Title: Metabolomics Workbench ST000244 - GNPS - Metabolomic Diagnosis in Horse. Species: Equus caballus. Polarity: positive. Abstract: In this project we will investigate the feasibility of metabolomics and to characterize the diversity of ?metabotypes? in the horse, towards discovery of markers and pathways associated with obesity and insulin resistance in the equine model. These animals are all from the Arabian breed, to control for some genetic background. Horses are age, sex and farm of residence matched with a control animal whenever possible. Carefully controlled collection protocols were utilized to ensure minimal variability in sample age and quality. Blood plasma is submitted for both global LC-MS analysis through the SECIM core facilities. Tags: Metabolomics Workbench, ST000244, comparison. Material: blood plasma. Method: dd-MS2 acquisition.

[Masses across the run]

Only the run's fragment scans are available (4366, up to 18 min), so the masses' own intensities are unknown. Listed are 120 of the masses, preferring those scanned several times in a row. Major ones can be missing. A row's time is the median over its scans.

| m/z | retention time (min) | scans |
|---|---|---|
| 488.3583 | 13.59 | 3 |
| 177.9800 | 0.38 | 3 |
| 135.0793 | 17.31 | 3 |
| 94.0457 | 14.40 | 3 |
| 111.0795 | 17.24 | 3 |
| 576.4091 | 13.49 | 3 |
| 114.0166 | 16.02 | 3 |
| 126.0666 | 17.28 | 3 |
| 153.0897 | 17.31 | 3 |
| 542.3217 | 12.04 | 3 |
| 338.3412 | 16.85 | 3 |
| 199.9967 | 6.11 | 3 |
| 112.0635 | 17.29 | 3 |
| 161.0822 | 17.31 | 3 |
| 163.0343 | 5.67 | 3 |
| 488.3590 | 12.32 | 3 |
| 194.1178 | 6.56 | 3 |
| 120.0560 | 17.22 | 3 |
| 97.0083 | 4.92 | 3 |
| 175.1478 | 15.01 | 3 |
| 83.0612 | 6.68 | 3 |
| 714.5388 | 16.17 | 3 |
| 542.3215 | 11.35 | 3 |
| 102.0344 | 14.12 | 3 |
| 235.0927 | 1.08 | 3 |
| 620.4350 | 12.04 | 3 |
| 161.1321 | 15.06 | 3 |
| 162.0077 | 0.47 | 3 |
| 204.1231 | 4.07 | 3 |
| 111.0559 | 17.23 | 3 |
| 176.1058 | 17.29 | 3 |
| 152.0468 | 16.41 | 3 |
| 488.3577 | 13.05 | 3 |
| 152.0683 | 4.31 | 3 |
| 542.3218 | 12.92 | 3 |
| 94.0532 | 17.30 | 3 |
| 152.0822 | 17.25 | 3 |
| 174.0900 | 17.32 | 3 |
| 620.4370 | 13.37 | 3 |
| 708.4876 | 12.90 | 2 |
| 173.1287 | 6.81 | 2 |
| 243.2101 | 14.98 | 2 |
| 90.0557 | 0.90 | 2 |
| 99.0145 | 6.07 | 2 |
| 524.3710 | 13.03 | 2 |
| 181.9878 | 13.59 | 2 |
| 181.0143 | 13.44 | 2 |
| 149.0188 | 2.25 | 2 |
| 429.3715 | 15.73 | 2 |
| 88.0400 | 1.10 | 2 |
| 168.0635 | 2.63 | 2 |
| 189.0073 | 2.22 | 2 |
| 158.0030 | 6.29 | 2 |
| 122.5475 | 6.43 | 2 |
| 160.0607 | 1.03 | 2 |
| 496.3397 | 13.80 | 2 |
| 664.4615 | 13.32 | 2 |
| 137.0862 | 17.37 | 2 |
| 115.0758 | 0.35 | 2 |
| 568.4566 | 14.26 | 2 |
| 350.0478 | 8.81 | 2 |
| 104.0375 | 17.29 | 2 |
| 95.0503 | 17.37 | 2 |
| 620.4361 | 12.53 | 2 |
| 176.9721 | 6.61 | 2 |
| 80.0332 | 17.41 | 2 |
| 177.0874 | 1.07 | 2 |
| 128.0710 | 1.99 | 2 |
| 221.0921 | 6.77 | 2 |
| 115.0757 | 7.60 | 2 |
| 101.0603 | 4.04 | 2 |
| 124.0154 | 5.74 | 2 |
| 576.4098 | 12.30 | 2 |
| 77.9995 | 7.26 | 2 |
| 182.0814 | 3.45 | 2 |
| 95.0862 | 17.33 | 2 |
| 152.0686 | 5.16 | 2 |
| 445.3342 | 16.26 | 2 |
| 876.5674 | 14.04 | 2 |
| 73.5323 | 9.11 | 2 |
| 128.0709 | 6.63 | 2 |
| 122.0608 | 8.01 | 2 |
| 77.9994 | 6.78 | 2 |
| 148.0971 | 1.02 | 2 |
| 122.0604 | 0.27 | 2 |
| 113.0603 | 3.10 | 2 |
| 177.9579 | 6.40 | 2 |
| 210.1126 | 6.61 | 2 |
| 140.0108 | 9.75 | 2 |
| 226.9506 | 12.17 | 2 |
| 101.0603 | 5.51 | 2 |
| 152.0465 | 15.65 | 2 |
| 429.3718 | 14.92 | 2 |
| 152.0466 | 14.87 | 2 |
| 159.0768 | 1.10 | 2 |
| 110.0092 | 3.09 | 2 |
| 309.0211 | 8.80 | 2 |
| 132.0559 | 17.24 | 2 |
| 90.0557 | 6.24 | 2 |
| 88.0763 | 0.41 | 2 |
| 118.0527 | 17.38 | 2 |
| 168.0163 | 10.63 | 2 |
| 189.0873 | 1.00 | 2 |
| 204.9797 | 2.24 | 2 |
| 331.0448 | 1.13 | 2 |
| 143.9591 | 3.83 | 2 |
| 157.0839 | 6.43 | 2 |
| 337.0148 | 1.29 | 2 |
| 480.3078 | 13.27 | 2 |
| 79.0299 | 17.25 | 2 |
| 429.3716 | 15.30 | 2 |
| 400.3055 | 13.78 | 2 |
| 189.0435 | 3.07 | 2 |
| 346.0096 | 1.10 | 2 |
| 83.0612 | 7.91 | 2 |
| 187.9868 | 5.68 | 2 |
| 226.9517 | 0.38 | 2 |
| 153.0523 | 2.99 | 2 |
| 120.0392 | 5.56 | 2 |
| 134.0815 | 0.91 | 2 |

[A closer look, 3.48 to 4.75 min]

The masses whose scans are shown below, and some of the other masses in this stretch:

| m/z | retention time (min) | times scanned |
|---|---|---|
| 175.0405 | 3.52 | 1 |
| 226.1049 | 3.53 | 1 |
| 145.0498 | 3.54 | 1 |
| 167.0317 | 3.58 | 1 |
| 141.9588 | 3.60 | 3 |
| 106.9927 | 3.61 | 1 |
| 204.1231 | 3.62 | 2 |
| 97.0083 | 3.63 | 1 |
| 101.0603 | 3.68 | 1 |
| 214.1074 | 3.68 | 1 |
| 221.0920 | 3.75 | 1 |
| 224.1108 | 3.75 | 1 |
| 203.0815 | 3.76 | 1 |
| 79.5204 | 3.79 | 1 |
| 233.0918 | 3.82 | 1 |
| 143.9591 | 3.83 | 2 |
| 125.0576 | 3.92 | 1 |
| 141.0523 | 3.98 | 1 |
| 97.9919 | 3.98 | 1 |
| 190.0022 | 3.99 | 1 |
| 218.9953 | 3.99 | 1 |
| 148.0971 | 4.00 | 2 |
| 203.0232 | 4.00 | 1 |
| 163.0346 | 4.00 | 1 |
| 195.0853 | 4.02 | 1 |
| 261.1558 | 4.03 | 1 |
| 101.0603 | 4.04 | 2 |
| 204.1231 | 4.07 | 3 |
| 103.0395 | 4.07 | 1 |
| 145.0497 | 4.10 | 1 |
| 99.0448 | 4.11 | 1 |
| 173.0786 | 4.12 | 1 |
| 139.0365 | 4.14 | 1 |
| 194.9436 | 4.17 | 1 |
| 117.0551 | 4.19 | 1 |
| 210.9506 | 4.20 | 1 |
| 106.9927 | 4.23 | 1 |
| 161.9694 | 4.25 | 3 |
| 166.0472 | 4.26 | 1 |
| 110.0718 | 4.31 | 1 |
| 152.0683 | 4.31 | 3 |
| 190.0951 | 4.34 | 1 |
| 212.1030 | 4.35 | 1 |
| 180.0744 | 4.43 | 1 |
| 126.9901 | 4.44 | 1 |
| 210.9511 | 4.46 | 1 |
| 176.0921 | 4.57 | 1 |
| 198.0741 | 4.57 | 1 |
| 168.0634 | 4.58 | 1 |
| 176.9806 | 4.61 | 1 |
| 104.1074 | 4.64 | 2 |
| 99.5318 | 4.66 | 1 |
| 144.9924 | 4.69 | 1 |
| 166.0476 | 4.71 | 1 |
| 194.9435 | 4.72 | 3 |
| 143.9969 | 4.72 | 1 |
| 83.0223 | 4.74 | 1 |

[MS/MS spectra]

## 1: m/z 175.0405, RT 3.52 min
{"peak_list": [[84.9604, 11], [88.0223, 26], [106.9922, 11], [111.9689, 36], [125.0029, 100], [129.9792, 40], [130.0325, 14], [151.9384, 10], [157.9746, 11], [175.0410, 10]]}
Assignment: Reads as calcium adduct ion (CaC7H12ONa+). (p = 0.56)

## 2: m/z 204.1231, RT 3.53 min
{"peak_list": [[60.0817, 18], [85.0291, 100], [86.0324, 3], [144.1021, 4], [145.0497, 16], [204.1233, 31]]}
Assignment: Level 2: Acetylcarnitine | C9H18NO4 | [M]+ | CC(=O)OC(CC(=O)O)C[N+](C)(C)C. Class: Lipids and lipid-like molecules / Fatty Acyls.
Peaks: 60.0817 C3H10N+ protonated trimethylamine; 85.0291 C4H5O2+ acylcarnitine marker; 144.1021 C7H14NO2+ loss of C2H4O2; 145.0497 C6H9O4+ (piece *CC(CC(=O)O)OC(C)=O); 204.1233 C9H18NO4+ (precursor)

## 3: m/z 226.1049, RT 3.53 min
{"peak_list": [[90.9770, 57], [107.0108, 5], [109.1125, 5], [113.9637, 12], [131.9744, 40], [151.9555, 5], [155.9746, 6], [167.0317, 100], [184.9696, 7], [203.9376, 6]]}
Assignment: Tentatively Acetylcarnitine, CC(=O)OC(CC(=O)O)C[N+](C)(C)C (C9H17NO4, [M+Na]+). Much of the strong signal is not assigned to this ion.

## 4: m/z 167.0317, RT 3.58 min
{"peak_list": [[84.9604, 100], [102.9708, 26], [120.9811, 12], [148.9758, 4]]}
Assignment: Best ion formula, uncertain: C6H8NaO4+. Much of the strong signal is not assigned to this ion.

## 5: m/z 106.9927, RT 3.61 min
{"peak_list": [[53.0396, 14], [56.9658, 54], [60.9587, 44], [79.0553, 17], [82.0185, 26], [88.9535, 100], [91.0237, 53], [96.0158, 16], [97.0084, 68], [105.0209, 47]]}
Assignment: Unassigned.

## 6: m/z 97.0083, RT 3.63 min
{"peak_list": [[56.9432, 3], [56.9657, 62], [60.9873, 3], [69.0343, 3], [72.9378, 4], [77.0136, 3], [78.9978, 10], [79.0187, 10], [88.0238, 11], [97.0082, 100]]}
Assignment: Losses from the precursor: H2O to 78.9978.

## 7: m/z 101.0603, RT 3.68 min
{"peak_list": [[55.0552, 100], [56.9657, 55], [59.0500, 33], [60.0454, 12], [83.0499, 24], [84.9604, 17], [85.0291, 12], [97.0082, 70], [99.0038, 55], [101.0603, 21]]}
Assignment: Ion C5H9O2+, likely [M+H]+ of C5H8O2; structure open. Much of the strong signal is not assigned to this ion.

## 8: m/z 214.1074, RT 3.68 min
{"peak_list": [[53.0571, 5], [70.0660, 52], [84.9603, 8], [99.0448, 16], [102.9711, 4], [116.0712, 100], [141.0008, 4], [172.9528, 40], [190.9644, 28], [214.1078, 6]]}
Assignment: Composition C10H16NO4+; not identified further. (p = 0.96). Likely class: Carboxylic acids and derivatives.
Peaks: 70.0660 C4H8N+; 99.0448 C5H7O2+; 116.0712 C5H10NO2+ loss of C5H6O2; 214.1078 C10H16NO4+ (precursor)

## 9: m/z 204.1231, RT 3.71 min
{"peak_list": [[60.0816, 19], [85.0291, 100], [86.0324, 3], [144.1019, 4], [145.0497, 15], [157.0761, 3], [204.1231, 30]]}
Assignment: [M]+, C9H18NO4, CC(=O)OC(CC(=O)O)C[N+](C)(C)C, Acetylcarnitine [level 2]. Compound class: Lipids and lipid-like molecules > Fatty Acyls.
Peaks: 60.0816 C3H10N+ protonated trimethylamine; 85.0291 C4H5O2+ acylcarnitine marker; 144.1019 C7H14NO2+ loss of C2H4O2; 145.0497 C6H9O4+ (piece *CC(CC(=O)O)OC(C)=O); 204.1231 C9H18NO4+ (precursor)

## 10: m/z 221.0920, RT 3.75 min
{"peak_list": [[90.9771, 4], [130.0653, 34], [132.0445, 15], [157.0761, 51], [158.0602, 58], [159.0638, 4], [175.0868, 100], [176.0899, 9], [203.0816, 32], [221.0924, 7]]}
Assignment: Ion C11H13N2O3+, likely [M+H]+ of C11H12N2O3; structure open. (p = 0.95). Likely class: Indoles and derivatives.
Peaks: 130.0653 C9H8N+ loss of C2H5NO3; 132.0445 C8H6NO+ loss of C3H7NO2; 157.0761 C10H9N2+ loss of CH2O2 + H2O; 158.0602 C10H8NO+ loss of CH5NO2; 175.0868 C10H11N2O+ loss of CH2O2; 203.0816 C11H11N2O2+ loss of H2O; 221.0924 C11H13N2O3+ (precursor)
Chance of each structure for C11H12N2O3 [M+H]+: 37% Oxindolylalanine, NC(CC1C(=O)Nc2ccccc21)C(=O)O; 4% O=C(O)C1CC2c3ccccc3NOC2N1; 4% 2-(3-amino-2-oxo-3,4-dihydro-1H-quinolin-4-yl)acetic acid, NC1C(=O)Nc2ccccc2C1CC(=O)O; 3% O=C(O)C1CC2(O)c3ccccc3NC2N1; 52% other

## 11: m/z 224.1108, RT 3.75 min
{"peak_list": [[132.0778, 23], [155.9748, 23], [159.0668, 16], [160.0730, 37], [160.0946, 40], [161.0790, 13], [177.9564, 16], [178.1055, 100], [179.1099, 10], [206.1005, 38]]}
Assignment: Losses from the precursor: H2O to 206.1005, CH2O2 to 178.1055, CH2O2 + H2O to 160.0946.

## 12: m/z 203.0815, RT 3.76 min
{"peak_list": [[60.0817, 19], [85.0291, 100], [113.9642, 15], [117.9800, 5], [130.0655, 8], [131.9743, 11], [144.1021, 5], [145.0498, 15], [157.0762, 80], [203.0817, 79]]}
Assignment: Composition C11H11N2O2+; not identified further. (p = 0.99).
Peaks: 85.0291 C4H5O2+; 130.0655 C9H8N+ loss of C2H3NO2; 157.0762 C10H9N2+ loss of CH2O2; 203.0817 C11H11N2O2+ (precursor)

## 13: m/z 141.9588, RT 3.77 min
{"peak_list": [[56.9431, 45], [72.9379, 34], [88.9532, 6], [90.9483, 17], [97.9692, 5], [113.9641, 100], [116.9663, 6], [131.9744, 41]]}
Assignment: Reads as inorganic or metal-containing ion. (p = 0.80)

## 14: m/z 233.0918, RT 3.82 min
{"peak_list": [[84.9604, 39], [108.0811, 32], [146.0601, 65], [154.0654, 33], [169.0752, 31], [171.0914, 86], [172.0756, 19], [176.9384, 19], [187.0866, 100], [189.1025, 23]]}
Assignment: Composition C12H13N2O3+; not identified further. (p = 0.99).
Peaks: 108.0811 C7H10N+; 146.0601 C9H8NO+ loss of C3H5NO2; 154.0654 C11H8N+ loss of CH5NO3; 171.0914 C11H11N2+ loss of CH2O3; 172.0756 C11H10NO+ loss of CH3NO2; 187.0866 C11H11N2O+ loss of CH2O2; 189.1025 C11H13N2O+ loss of CO2
Chance of each structure for C12H12N2O3 [M+H]+: 29% 2-oxospiro[1H-indole-3,4'-pyrrolidine]-2'-carboxylic acid, O=C(O)C1CC2(CN1)C(=O)Nc1ccccc12; 4% O=C(O)C1CC2(CNc3ccccc32)C(=O)N1; 67% other

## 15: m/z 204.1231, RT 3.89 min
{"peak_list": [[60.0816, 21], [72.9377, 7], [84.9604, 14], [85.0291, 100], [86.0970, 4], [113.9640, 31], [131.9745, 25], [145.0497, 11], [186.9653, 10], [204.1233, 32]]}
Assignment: Composition C9H18NO4+; not identified further. (p = 0.98).
Peaks: 60.0816 C3H10N+; 85.0291 C4H5O2+; 145.0497 C6H9O4+ loss of C3H9N; 204.1233 C9H18NO4+ (precursor)

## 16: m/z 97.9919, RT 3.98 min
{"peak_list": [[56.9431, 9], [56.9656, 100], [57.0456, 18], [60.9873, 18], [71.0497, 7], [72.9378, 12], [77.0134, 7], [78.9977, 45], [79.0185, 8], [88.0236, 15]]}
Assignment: No annotation.

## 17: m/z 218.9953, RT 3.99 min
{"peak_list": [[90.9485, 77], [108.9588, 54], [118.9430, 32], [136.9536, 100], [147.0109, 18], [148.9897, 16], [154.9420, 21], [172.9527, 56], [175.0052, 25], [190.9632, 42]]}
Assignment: Reads as inorganic or metal-containing ion. (p = 0.80)

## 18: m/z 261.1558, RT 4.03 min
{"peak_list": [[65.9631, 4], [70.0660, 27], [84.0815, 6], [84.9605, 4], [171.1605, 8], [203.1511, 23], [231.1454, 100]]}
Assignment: Losses from the precursor: CH2O to 231.1454. Formula candidates: C10H21N4O4+ 0.76. Top candidate: [M+H]+ of C10H20N4O4. Assuming C10H21N4O4+: fragment formulas: 231.1454 C9H19N4O3+, 203.1511 C8H19N4O2+, 171.1605 C8H19N4+, 84.0815 C5H10N+, 70.0660 C4H8N+.

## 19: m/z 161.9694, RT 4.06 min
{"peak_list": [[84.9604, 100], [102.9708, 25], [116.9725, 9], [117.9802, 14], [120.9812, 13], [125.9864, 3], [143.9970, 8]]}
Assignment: Reads as inorganic or metal-containing ion. (p = 0.80)

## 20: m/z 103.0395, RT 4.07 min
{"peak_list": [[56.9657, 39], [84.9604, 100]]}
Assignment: Ion C4H7O3+, likely [M+H]+ of C4H6O3; structure open. Much of the strong signal is not assigned to this ion.

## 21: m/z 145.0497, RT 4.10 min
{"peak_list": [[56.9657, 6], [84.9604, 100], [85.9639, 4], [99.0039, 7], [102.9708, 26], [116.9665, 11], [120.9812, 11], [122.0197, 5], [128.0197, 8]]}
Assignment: Best ion formula, uncertain: C6H9O4+. Much of the strong signal is not assigned to this ion.

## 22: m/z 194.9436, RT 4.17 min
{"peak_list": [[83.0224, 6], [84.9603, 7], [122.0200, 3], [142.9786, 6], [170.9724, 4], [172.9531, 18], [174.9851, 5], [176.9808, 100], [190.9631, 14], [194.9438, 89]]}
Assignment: Reads as inorganic or metal-containing ion. (p = 0.80)

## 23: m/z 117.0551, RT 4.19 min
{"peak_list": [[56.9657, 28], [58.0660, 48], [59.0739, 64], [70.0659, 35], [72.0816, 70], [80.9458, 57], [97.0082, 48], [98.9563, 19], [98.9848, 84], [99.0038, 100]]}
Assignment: No annotation.

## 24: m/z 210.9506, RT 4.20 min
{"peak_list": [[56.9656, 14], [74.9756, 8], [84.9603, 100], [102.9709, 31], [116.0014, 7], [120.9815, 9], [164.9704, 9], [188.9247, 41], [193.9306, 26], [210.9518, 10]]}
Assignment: Reads as inorganic or metal-containing ion. (p = 0.80)

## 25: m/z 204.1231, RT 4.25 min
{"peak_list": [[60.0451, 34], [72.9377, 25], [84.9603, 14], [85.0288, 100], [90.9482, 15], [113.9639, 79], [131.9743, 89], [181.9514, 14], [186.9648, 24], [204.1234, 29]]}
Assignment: Composition C9H18NO4+; not identified further. Much of the strong signal is not assigned to this ion.

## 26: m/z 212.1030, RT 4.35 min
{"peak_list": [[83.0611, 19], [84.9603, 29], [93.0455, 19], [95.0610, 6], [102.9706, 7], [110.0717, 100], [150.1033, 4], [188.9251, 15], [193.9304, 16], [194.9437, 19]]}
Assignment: Ion C9H14N3O3+, likely [M+H]+ of C9H13N3O3; structure open. (p = 0.94). Likely class: Carboxylic acids and derivatives.
Peaks: 83.0611 C4H7N2+; 93.0455 C5H5N2+; 95.0610 C5H7N2+; 110.0717 C5H8N3+; 150.1033 C8H12N3+ loss of CH2O3

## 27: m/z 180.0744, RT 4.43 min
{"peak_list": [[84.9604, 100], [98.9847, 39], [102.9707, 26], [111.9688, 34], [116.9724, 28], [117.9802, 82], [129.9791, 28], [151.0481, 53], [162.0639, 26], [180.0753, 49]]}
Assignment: Losses from the precursor: H2O to 162.0639.

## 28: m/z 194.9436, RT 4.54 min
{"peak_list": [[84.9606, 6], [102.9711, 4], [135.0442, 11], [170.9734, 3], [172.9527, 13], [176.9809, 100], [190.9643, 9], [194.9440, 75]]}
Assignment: Reads as inorganic or metal-containing ion. (p = 0.80)

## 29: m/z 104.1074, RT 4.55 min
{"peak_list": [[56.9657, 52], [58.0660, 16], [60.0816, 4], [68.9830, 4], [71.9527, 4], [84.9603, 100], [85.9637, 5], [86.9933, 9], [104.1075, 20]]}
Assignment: Best ion formula, uncertain: C5H14NO+. Much of the strong signal is not assigned to this ion.

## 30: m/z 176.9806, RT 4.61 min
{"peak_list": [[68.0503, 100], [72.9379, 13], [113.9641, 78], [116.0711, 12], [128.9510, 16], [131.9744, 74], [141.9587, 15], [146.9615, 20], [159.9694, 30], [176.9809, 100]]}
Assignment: Reads as inorganic or metal-containing ion. (p = 0.80)

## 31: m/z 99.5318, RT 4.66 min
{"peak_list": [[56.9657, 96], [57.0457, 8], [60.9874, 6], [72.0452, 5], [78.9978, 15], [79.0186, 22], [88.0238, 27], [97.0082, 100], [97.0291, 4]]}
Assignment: No confident match or formula.

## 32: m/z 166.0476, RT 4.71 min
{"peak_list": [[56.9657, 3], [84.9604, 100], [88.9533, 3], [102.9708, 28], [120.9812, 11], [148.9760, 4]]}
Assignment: Composition C6H9NNaO3+; not identified further. This ion alone may not settle the call. Much of the strong signal is not assigned to this ion.

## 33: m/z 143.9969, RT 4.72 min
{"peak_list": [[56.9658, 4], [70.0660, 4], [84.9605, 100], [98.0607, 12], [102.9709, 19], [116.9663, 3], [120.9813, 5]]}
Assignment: Reads as calcium adduct ion (CaC4H5N2Na+). (p = 0.80)

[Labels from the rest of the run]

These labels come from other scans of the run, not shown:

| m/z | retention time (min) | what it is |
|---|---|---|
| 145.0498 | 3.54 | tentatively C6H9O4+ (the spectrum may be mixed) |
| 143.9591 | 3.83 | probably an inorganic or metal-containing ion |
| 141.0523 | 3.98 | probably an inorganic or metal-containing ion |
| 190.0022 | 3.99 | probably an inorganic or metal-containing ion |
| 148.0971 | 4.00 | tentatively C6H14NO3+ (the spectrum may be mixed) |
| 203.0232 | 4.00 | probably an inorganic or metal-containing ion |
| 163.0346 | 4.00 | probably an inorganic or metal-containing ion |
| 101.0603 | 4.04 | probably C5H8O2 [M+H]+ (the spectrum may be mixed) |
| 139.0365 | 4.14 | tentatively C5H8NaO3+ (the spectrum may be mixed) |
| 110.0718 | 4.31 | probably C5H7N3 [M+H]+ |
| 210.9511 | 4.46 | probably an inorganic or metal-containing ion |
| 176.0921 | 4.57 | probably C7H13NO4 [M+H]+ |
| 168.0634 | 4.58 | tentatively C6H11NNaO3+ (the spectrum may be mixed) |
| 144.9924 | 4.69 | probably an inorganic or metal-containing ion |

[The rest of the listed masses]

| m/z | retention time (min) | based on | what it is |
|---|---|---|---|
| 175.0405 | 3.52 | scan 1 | probably a calcium adduct ion |
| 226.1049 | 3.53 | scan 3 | tentatively Acetylcarnitine, C9H17NO4 [M+Na]+ (the spectrum may be mixed) |
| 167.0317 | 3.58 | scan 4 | tentatively C6H8NaO4+ (the spectrum may be mixed) |
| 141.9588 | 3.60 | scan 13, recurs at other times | probably an inorganic or metal-containing ion (perhaps background, or a peak's tail) |
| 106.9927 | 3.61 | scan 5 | unknown |
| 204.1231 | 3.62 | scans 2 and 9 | putatively Acetylcarnitine, C9H18NO4 [M]+ |
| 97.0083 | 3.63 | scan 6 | unknown |
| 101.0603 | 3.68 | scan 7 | probably C5H8O2 [M+H]+ (the spectrum may be mixed) |
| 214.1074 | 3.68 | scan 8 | C10H16NO4+ |
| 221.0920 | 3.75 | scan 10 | probably C11H12N2O3 [M+H]+ |
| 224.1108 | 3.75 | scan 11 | unknown |
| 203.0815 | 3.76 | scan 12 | C11H11N2O2+ |
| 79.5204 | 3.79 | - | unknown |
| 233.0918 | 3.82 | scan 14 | C12H13N2O3+ |
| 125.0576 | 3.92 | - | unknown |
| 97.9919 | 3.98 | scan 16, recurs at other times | unknown (perhaps background, or a peak's tail) |
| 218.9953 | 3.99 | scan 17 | probably an inorganic or metal-containing ion |
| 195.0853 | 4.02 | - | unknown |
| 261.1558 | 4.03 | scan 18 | unknown |
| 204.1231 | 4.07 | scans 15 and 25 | C9H18NO4+ |
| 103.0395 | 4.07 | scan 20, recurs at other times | probably C4H6O3 [M+H]+ (the spectrum may be mixed) (perhaps background, or a peak's tail) |
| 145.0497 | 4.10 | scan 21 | tentatively C6H9O4+ (the spectrum may be mixed) |
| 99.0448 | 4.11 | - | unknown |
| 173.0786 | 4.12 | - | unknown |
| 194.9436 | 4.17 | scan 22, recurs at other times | probably an inorganic or metal-containing ion (perhaps background, or a peak's tail) |
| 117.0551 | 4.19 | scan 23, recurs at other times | unknown (perhaps background, or a peak's tail) |
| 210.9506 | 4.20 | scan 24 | probably an inorganic or metal-containing ion |
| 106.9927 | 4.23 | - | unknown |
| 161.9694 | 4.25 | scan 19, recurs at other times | probably an inorganic or metal-containing ion (perhaps background, or a peak's tail) |
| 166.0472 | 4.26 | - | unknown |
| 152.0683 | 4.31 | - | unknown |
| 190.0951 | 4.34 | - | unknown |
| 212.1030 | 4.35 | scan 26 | probably C9H13N3O3 [M+H]+ |
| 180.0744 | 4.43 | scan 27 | unknown |
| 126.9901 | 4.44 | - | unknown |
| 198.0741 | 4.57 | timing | probably [M+Na]+ of the molecule that gives 176.0921 (C7H13NO4) |
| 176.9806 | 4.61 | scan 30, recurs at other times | probably an inorganic or metal-containing ion (perhaps background, or a peak's tail) |
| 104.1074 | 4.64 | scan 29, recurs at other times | tentatively C5H14NO+ (the spectrum may be mixed) (perhaps background, or a peak's tail) |
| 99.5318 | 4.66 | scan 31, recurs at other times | unknown (perhaps background, or a peak's tail) |
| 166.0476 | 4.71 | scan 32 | probably C6H9NNaO3+ (the spectrum may be mixed) |
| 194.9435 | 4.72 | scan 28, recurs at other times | probably an inorganic or metal-containing ion (perhaps background, or a peak's tail) |
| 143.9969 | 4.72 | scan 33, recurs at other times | probably a calcium adduct ion (perhaps background, or a peak's tail) |
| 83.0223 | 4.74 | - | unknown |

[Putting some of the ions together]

- At 4.57 min, 2 masses probably come from one molecule, C7H13NO4: 176.0921 [M+H]+ and 198.0741 [M+Na]+.